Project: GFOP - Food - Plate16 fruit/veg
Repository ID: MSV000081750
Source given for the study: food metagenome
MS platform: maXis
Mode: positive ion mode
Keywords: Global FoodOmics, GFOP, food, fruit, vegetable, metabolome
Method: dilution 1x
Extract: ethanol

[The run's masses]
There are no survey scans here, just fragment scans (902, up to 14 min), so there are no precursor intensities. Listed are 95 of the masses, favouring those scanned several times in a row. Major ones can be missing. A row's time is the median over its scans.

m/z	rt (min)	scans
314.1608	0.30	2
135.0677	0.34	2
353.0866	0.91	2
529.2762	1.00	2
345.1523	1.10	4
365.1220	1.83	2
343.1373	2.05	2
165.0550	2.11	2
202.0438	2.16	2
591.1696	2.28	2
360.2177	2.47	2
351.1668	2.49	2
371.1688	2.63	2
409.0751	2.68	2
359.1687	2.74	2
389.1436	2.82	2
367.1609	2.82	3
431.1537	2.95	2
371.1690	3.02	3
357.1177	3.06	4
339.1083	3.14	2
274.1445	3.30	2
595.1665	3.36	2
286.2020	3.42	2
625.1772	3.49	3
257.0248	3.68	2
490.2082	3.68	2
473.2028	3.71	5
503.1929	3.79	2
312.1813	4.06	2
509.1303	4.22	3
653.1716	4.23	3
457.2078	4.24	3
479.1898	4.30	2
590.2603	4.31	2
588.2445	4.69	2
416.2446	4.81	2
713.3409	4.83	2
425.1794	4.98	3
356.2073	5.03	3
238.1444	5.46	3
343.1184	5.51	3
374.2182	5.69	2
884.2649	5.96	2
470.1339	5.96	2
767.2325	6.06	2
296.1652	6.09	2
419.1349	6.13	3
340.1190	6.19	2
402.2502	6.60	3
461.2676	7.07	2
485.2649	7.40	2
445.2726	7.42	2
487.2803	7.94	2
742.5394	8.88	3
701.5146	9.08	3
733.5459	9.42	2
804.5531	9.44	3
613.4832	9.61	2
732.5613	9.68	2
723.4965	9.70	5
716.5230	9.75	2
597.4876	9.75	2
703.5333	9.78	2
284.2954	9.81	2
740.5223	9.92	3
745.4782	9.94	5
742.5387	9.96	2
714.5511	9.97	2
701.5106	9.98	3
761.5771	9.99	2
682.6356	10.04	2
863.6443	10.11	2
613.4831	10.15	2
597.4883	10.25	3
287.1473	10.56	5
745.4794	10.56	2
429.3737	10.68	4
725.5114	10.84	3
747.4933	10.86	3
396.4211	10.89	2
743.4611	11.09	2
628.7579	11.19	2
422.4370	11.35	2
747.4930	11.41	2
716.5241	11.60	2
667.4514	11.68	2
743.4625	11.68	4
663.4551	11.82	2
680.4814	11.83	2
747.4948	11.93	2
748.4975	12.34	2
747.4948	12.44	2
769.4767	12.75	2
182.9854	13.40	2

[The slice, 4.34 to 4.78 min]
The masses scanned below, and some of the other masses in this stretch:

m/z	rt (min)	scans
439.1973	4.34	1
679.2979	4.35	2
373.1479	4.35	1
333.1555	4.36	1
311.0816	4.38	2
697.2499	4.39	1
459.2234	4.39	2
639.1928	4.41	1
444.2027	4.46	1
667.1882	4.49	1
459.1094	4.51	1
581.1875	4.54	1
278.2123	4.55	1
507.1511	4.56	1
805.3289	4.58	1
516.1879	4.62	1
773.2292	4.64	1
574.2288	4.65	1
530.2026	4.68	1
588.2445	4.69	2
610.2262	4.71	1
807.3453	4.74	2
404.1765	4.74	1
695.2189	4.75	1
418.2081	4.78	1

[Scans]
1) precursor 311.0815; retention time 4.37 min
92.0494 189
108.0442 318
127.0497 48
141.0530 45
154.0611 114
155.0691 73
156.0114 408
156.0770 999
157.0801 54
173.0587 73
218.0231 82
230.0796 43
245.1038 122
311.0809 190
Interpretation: Likely Sulfadimethoxine, COc1cc(NS(=O)(=O)c2ccc(N)cc2)nc(OC)n1 (C12H14N4O4S, [M+H]+). Likely class: Benzene and substituted derivatives.
Peak formulas, by exact mass: m/z 92.0494 C6H6N+ (piece *c1ccc(N)cc1); m/z 108.0442 C6H6NO+; m/z 127.0497 C5H7N2O2+; m/z 154.0611 C6H8N3O2+ (piece *Nc1cc(OC)nc(OC)n1); m/z 156.0114 C6H6NO2S+ (piece *S(=O)(=O)c1ccc(N)cc1); m/z 156.0770 C6H10N3O2+ (piece *Nc1cc(OC)nc(OC)n1); m/z 218.0231 C6H8N3O4S+ (piece *S(=O)(=O)Nc1cc(OC)nc(OC)n1); m/z 245.1038 C12H13N4O2+ loss of H2O2S; m/z 311.0809 C12H15N4O4S+ precursor
Chance of each structure for C12H14N4O4S [M+H]+: 79% Sulfadimethoxine, COc1cc(NS(=O)(=O)c2ccc(N)cc2)nc(OC)n1; 9% sulphamoprine, COc1cc(OC)nc(NS(=O)(=O)c2ccc(N)cc2)n1; 5% Sulfadoxine, COc1ncnc(NS(=O)(=O)c2ccc(N)cc2)c1OC; 7% other

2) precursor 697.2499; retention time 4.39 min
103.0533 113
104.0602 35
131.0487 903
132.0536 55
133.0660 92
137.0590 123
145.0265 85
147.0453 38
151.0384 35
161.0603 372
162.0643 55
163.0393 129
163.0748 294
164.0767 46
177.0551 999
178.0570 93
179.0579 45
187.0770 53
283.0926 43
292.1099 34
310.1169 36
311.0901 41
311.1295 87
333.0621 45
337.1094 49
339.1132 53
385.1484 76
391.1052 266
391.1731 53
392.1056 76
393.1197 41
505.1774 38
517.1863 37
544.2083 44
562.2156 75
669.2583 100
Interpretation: The ion is C36H41O14+.
Peak formulas, by exact mass: m/z 103.0533 C8H7+; m/z 131.0487 C9H7O+; m/z 137.0590 C8H9O2+; m/z 161.0603 C10H9O2+; m/z 163.0393 C9H7O3+; m/z 163.0748 C10H11O2+; m/z 177.0551 C10H9O3+; m/z 311.0901 C18H15O5+; m/z 385.1484 C18H25O9+

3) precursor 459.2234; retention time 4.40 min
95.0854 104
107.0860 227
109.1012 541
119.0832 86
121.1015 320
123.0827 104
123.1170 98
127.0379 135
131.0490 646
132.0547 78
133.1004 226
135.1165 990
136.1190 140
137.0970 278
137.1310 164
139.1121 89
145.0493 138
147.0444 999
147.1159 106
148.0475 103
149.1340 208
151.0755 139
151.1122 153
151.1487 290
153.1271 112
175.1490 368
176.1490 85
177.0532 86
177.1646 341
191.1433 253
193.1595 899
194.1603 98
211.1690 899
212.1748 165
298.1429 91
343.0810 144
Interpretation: Likely formula C22H34O10 ([M+H]+, ion C22H35O10+).
Peak formulas, by exact mass: m/z 95.0854 C7H11+; m/z 107.0860 C8H11+; m/z 109.1012 C8H13+; m/z 121.1015 C9H13+; m/z 123.1170 C9H15+; m/z 131.0490 C9H7O+; m/z 133.1004 C10H13+; m/z 135.1165 C10H15+; m/z 137.0970 C9H13O+; m/z 139.1121 C9H15O+; m/z 145.0493 C6H9O4+; m/z 147.0444 C9H7O2+; m/z 147.1159 C11H15+; m/z 151.0755 C9H11O2+; m/z 151.1122 C10H15O+; m/z 151.1487 C11H19+; m/z 153.1271 C10H17O+; m/z 175.1490 C13H19+; m/z 177.1646 C13H21+; m/z 191.1433 C13H19O+; m/z 193.1595 C13H21O+; m/z 211.1690 C13H23O2+

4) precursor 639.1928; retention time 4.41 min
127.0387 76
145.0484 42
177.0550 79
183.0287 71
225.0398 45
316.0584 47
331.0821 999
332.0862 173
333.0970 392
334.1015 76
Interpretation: The ion is C29H35O16+.
Peak formulas, by exact mass: m/z 127.0387 C6H7O3+; m/z 177.0550 C10H9O3+; m/z 183.0287 C8H7O5+; m/z 225.0398 C10H9O6+; m/z 331.0821 C17H15O7+; m/z 333.0970 C17H17O7+

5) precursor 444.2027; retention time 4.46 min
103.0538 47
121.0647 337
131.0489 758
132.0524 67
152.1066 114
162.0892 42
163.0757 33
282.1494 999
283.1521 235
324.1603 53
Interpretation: Likely formula C24H29NO7 ([M+H]+, ion C24H30NO7+).
Peak formulas, by exact mass: m/z 103.0538 C8H7+; m/z 121.0647 C8H9O+; m/z 131.0489 C9H7O+; m/z 152.1066 C9H14NO+; m/z 282.1494 C18H20NO2+; m/z 324.1603 C20H22NO3+
Chance of each structure for C24H29NO7 [M+H]+: 19% CN(CCc1ccc(OC2OC(CO)C(O)C(O)C2O)cc1)C(=O)C=Cc1ccccc1 (in silico); 81% other

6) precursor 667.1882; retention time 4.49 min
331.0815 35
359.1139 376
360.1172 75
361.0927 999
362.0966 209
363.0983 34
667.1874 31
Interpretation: Likely formula C30H34O17 ([M+H]+, ion C30H35O17+).
Peak formulas, by exact mass: m/z 359.1139 C19H19O7+; m/z 361.0927 C18H17O8+; m/z 667.1874 C30H35O17+ precursor
Chance of each structure for C30H34O17 [M+H]+: 13% COc1cc(-c2cc(=O)c3c(O)c(OC)c(OC4OC(COC(=O)CC(C)(O)CC(=O)O)C(O)C(O)C4O)c(OC)c3o2)ccc1O; 9% COc1cc(-c2cc(=O)c3c(O)c(OC)c(O)c(OC)c3o2)ccc1OC1OC(COC(=O)CC(C)(O)CC(=O)O)C(O)C(O)C1O; 7% COc1cc(-c2cc(=O)c3c(O)c(OC)c(OC4OC(COC(=O)CC(C)(O)CC(=O)O)C(O)C(O)C4O)cc3o2)cc(OC)c1O (in silico); 71% other

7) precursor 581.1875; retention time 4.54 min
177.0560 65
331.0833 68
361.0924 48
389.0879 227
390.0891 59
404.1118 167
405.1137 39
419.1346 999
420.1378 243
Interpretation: [M+H]+ of C27H32O14; a weak lead is COc1ccc(-c2oc3c(OC)c(OC)c(OC)c(OC)c3c(=O)c2OC2OC(CO)C(O)C(O)C2O)cc1OC or something close to it. Likely class: Flavonoids.
Peak formulas, by exact mass: m/z 361.0924 C18H17O8+; m/z 389.0879 C19H17O9+; m/z 419.1346 C21H23O9+
Chance of each structure for C27H32O14 [M+H]+: 11% COc1ccc(-c2oc3c(OC)c(OC)c(OC)c(OC)c3c(=O)c2OC2OC(CO)C(O)C(O)C2O)cc1OC; 89% other

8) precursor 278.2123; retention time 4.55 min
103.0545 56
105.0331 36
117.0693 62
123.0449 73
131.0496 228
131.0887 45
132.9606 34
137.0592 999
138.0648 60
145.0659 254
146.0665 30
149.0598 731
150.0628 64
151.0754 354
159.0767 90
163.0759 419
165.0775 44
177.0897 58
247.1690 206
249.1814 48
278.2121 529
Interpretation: The ion is C17H28NO2+.
Peak formulas, by exact mass: m/z 103.0545 C8H7+; m/z 117.0693 C9H9+; m/z 123.0449 C7H7O2+; m/z 131.0496 C9H7O+; m/z 137.0592 C8H9O2+; m/z 149.0598 C9H9O2+; m/z 151.0754 C9H11O2+; m/z 163.0759 C10H11O2+; m/z 247.1690 C16H23O2+ loss of CH5N; m/z 278.2121 C17H28NO2+ precursor

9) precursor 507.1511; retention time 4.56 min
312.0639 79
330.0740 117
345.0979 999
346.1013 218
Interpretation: [M+H]+ of C24H26O12; a weak lead is COc1cc(-c2cc(=O)c3c(O)c(OC)c(OC)cc3o2)ccc1OC1OC(CO)C(O)C(O)C1O or something close to it. Likely class: Flavonoids.
Peak formulas, by exact mass: m/z 330.0740 C17H14O7+•; m/z 345.0979 C18H17O7+

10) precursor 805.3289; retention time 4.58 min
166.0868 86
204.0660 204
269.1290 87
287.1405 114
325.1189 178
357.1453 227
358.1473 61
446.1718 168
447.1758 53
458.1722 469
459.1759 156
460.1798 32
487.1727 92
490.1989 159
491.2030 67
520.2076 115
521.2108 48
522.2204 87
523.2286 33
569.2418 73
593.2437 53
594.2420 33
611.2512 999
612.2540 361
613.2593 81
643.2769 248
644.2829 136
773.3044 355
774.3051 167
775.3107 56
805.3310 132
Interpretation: Level 3: C41H48N4O13 | [M+H]+ | Ep-PxB-5 or isomer | C=CC1=C(C)C(=Cc2[nH]c(C3c4[nH]c(Cc5[nH]c(C=O)c(C)c5CCOC5OC(CO)C(O)C(O)C5O)c(C)c4C(=O)C3C(=O)OC)c(CCC(=O)O)c2C)NC1=O.
Peak formulas, by exact mass: m/z 166.0868 C9H12NO2+; m/z 204.0660 C11H10NO3+; m/z 269.1290 C16H17N2O2+; m/z 287.1405 C19H17N3+•; m/z 325.1189 C18H17N2O4+; m/z 357.1453 C19H21N2O5+; m/z 446.1718 C25H24N3O5+; m/z 487.1727 C24H27N2O9+; m/z 643.2769 C35H39N4O8+; m/z 773.3044 C40H45N4O12+ loss of CH4O; m/z 805.3310 C41H49N4O13+ precursor

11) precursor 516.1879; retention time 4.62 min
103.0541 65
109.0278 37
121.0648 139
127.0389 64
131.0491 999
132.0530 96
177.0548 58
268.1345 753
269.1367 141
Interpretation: By mass alone: 127.0389 C6H7O3+, 121.0648 C8H9O+, 103.0541 C8H7+. No confident formula. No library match.

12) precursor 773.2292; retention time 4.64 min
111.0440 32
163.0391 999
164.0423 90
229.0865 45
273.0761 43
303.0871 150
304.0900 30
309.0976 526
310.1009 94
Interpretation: [M+H]+ of C37H40O18; a weak lead is COc1ccc(C2CC(=O)c3c(O)cc(OC4OC(COC5OC(C)C(O)C(O)C5O)C(O)C(OC(=O)C=Cc5ccc(O)c(O)c5)C4O)cc3O2)cc1O or something close to it.
Peak formulas, by exact mass: m/z 163.0391 C9H7O3+; m/z 229.0865 C14H13O3+; m/z 273.0761 C15H13O5+; m/z 303.0871 C16H15O6+; m/z 309.0976 C15H17O7+

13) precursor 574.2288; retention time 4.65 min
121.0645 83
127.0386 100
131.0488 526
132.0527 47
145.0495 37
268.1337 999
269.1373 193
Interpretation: Ion formula probably C29H36NO11+.
Peak formulas, by exact mass: m/z 121.0645 C8H9O+; m/z 127.0386 C6H7O3+; m/z 131.0488 C9H7O+; m/z 268.1337 C17H18NO2+

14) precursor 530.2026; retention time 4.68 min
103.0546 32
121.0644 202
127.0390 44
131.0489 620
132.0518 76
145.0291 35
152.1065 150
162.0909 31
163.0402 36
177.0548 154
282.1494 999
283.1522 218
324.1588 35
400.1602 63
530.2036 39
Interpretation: Likely formula C27H31NO10 ([M+H]+, ion C27H32NO10+).
Peak formulas, by exact mass: m/z 121.0644 C8H9O+; m/z 127.0390 C6H7O3+; m/z 131.0489 C9H7O+; m/z 152.1065 C9H14NO+; m/z 177.0548 C10H9O3+; m/z 282.1494 C18H20NO2+; m/z 400.1602 C18H26NO9+; m/z 530.2036 C27H32NO10+ precursor
Chance of each structure for C27H31NO10 [M+H]+: 17% CN(CCc1ccc(OC2OC(COC(=O)CC(=O)O)C(O)C(O)C2O)cc1)C(=O)C=Cc1ccccc1 (in silico); 83% other

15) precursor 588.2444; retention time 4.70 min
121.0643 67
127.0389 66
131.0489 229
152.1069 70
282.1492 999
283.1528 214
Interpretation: The ion is C30H38NO11+.
Peak formulas, by exact mass: m/z 121.0643 C8H9O+; m/z 127.0389 C6H7O3+; m/z 131.0489 C9H7O+; m/z 152.1069 C9H14NO+; m/z 282.1492 C18H20NO2+

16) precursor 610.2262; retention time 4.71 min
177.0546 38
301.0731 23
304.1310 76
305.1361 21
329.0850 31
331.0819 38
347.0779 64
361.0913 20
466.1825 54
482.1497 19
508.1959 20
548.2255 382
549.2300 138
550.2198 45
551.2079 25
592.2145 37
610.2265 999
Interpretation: Likely formula C30H37NO11 ([M+Na]+, ion C30H37NNaO11+). This ion alone may not settle the call.
Peak formulas, by exact mass: m/z 177.0546 C10H9O3+; m/z 304.1310 C18H19NNaO2+; m/z 329.0850 C12H18NaO9+; m/z 331.0819 C17H15O7+; m/z 361.0913 C18H17O8+; m/z 466.1825 C24H29NNaO7+; m/z 548.2255 C29H35NNaO8+ loss of CH2O3; m/z 592.2145 C30H35NNaO10+ loss of H2O; m/z 610.2265 C30H37NNaO11+ precursor

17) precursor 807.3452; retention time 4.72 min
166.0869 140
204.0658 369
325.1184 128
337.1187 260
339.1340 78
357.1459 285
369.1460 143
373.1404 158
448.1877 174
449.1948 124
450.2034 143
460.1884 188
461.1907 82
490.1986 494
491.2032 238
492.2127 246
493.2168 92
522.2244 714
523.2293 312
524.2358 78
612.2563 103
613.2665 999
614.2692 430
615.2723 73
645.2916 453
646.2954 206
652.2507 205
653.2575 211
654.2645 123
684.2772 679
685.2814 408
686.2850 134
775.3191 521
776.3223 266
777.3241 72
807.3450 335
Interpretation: [M+H]+ of C41H50N4O13; a weak lead is C=CC1=C(C)C(Cc2[nH]c(C3c4[nH]c(Cc5[nH]c(C=O)c(C)c5CCOC5OC(CO)C(O)C(O)C5O)c(C)c4C(=O)C3C(=O)OC)c(CCC(=O)O)c2C)NC1=O or something close to it.
Peak formulas, by exact mass: m/z 166.0869 C9H12NO2+; m/z 204.0658 C11H10NO3+; m/z 325.1184 C18H17N2O4+; m/z 339.1340 C19H19N2O4+; m/z 357.1459 C22H19N3O2+•; m/z 369.1460 C23H19N3O2+•; m/z 373.1404 C19H21N2O6+; m/z 449.1948 C27H29O6+; m/z 492.2127 C27H30N3O6+; m/z 522.2244 C28H32N3O7+; m/z 645.2916 C35H41N4O8+; m/z 652.2507 C33H38N3O11+; m/z 653.2575 C35H41O12+; m/z 654.2645 C33H40N3O11+; m/z 685.2814 C34H43N3O12+•; m/z 775.3191 C40H47N4O12+ loss of CH4O; m/z 807.3450 C41H51N4O13+ precursor

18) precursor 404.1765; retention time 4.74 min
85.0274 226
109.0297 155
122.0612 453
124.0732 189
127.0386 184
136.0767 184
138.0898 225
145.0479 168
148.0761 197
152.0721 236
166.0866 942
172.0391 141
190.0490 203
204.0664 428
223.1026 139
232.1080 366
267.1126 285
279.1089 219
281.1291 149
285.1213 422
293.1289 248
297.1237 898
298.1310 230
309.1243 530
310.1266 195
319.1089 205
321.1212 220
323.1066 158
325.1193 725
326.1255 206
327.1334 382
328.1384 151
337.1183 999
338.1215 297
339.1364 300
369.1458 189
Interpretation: By mass alone: 166.0866 C9H12NO2+. No confident formula. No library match.

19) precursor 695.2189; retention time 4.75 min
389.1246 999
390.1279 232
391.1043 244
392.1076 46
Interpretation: Likely formula C32H38O17 ([M+H]+, ion C32H39O17+).

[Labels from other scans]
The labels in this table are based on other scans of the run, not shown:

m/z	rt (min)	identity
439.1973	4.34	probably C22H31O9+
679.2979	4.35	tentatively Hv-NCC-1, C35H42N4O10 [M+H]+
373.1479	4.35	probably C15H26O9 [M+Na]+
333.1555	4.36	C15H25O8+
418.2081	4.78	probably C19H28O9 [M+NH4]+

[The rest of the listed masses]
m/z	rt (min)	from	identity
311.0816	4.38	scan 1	likely Sulfadimethoxine, C12H14N4O4S [M+H]+, often an added standard
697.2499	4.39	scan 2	C36H41O14+
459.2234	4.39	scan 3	probably C22H34O10 [M+H]+
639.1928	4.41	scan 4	C29H35O16+
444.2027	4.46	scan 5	probably C24H29NO7 [M+H]+
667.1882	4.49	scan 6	probably C30H34O17 [M+H]+
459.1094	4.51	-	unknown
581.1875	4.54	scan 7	tentatively COc1ccc(-c2oc3c(OC)c(OC)c(OC)c(OC)c3c(=O)c2OC2OC(CO)C(O)C(O)C2O)cc1OC or an isomer, C27H32O14 [M+H]+
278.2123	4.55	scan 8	C17H28NO2+
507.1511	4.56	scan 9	tentatively COc1cc(-c2cc(=O)c3c(O)c(OC)c(OC)cc3o2)ccc1OC1OC(CO)C(O)C(O)C1O or an isomer, C24H26O12 [M+H]+
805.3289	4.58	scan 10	tentatively Ep-PxB-5 or an isomer, C41H48N4O13 [M+H]+
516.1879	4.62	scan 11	unknown
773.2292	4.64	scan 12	tentatively COc1ccc(C2CC(=O)c3c(O)cc(OC4OC(COC5OC(C)C(O)C(O)C5O)C(O)C(OC(=O)C=Cc5ccc(O)c(O)c5)C4O)cc3O2)cc1O or an isomer, C37H40O18 [M+H]+
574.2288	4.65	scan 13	tentatively C29H36NO11+
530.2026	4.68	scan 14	probably C27H31NO10 [M+H]+
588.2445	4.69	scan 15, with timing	probably [M+H]+ of the molecule that gives 610.2262 (C30H37NO11)
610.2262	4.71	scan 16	probably C30H37NO11 [M+Na]+
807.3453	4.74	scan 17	tentatively C=CC1=C(C)C(Cc2[nH]c(C3c4[nH]c(Cc5[nH]c(C=O)c(C)c5CCOC5OC(CO)C(O)C(O)C5O)c(C)c4C(=O)C3C(=O)OC)c(CCC(=O)O)c2C)NC1=O or an isomer, C41H50N4O13 [M+H]+
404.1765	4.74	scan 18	unknown
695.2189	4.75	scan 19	probably C32H38O17 [M+H]+

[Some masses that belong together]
- At 4.71 min, 2 masses probably come from one molecule, C30H37NO11: 610.2262 [M+Na]+ and 588.2445 [M+H]+.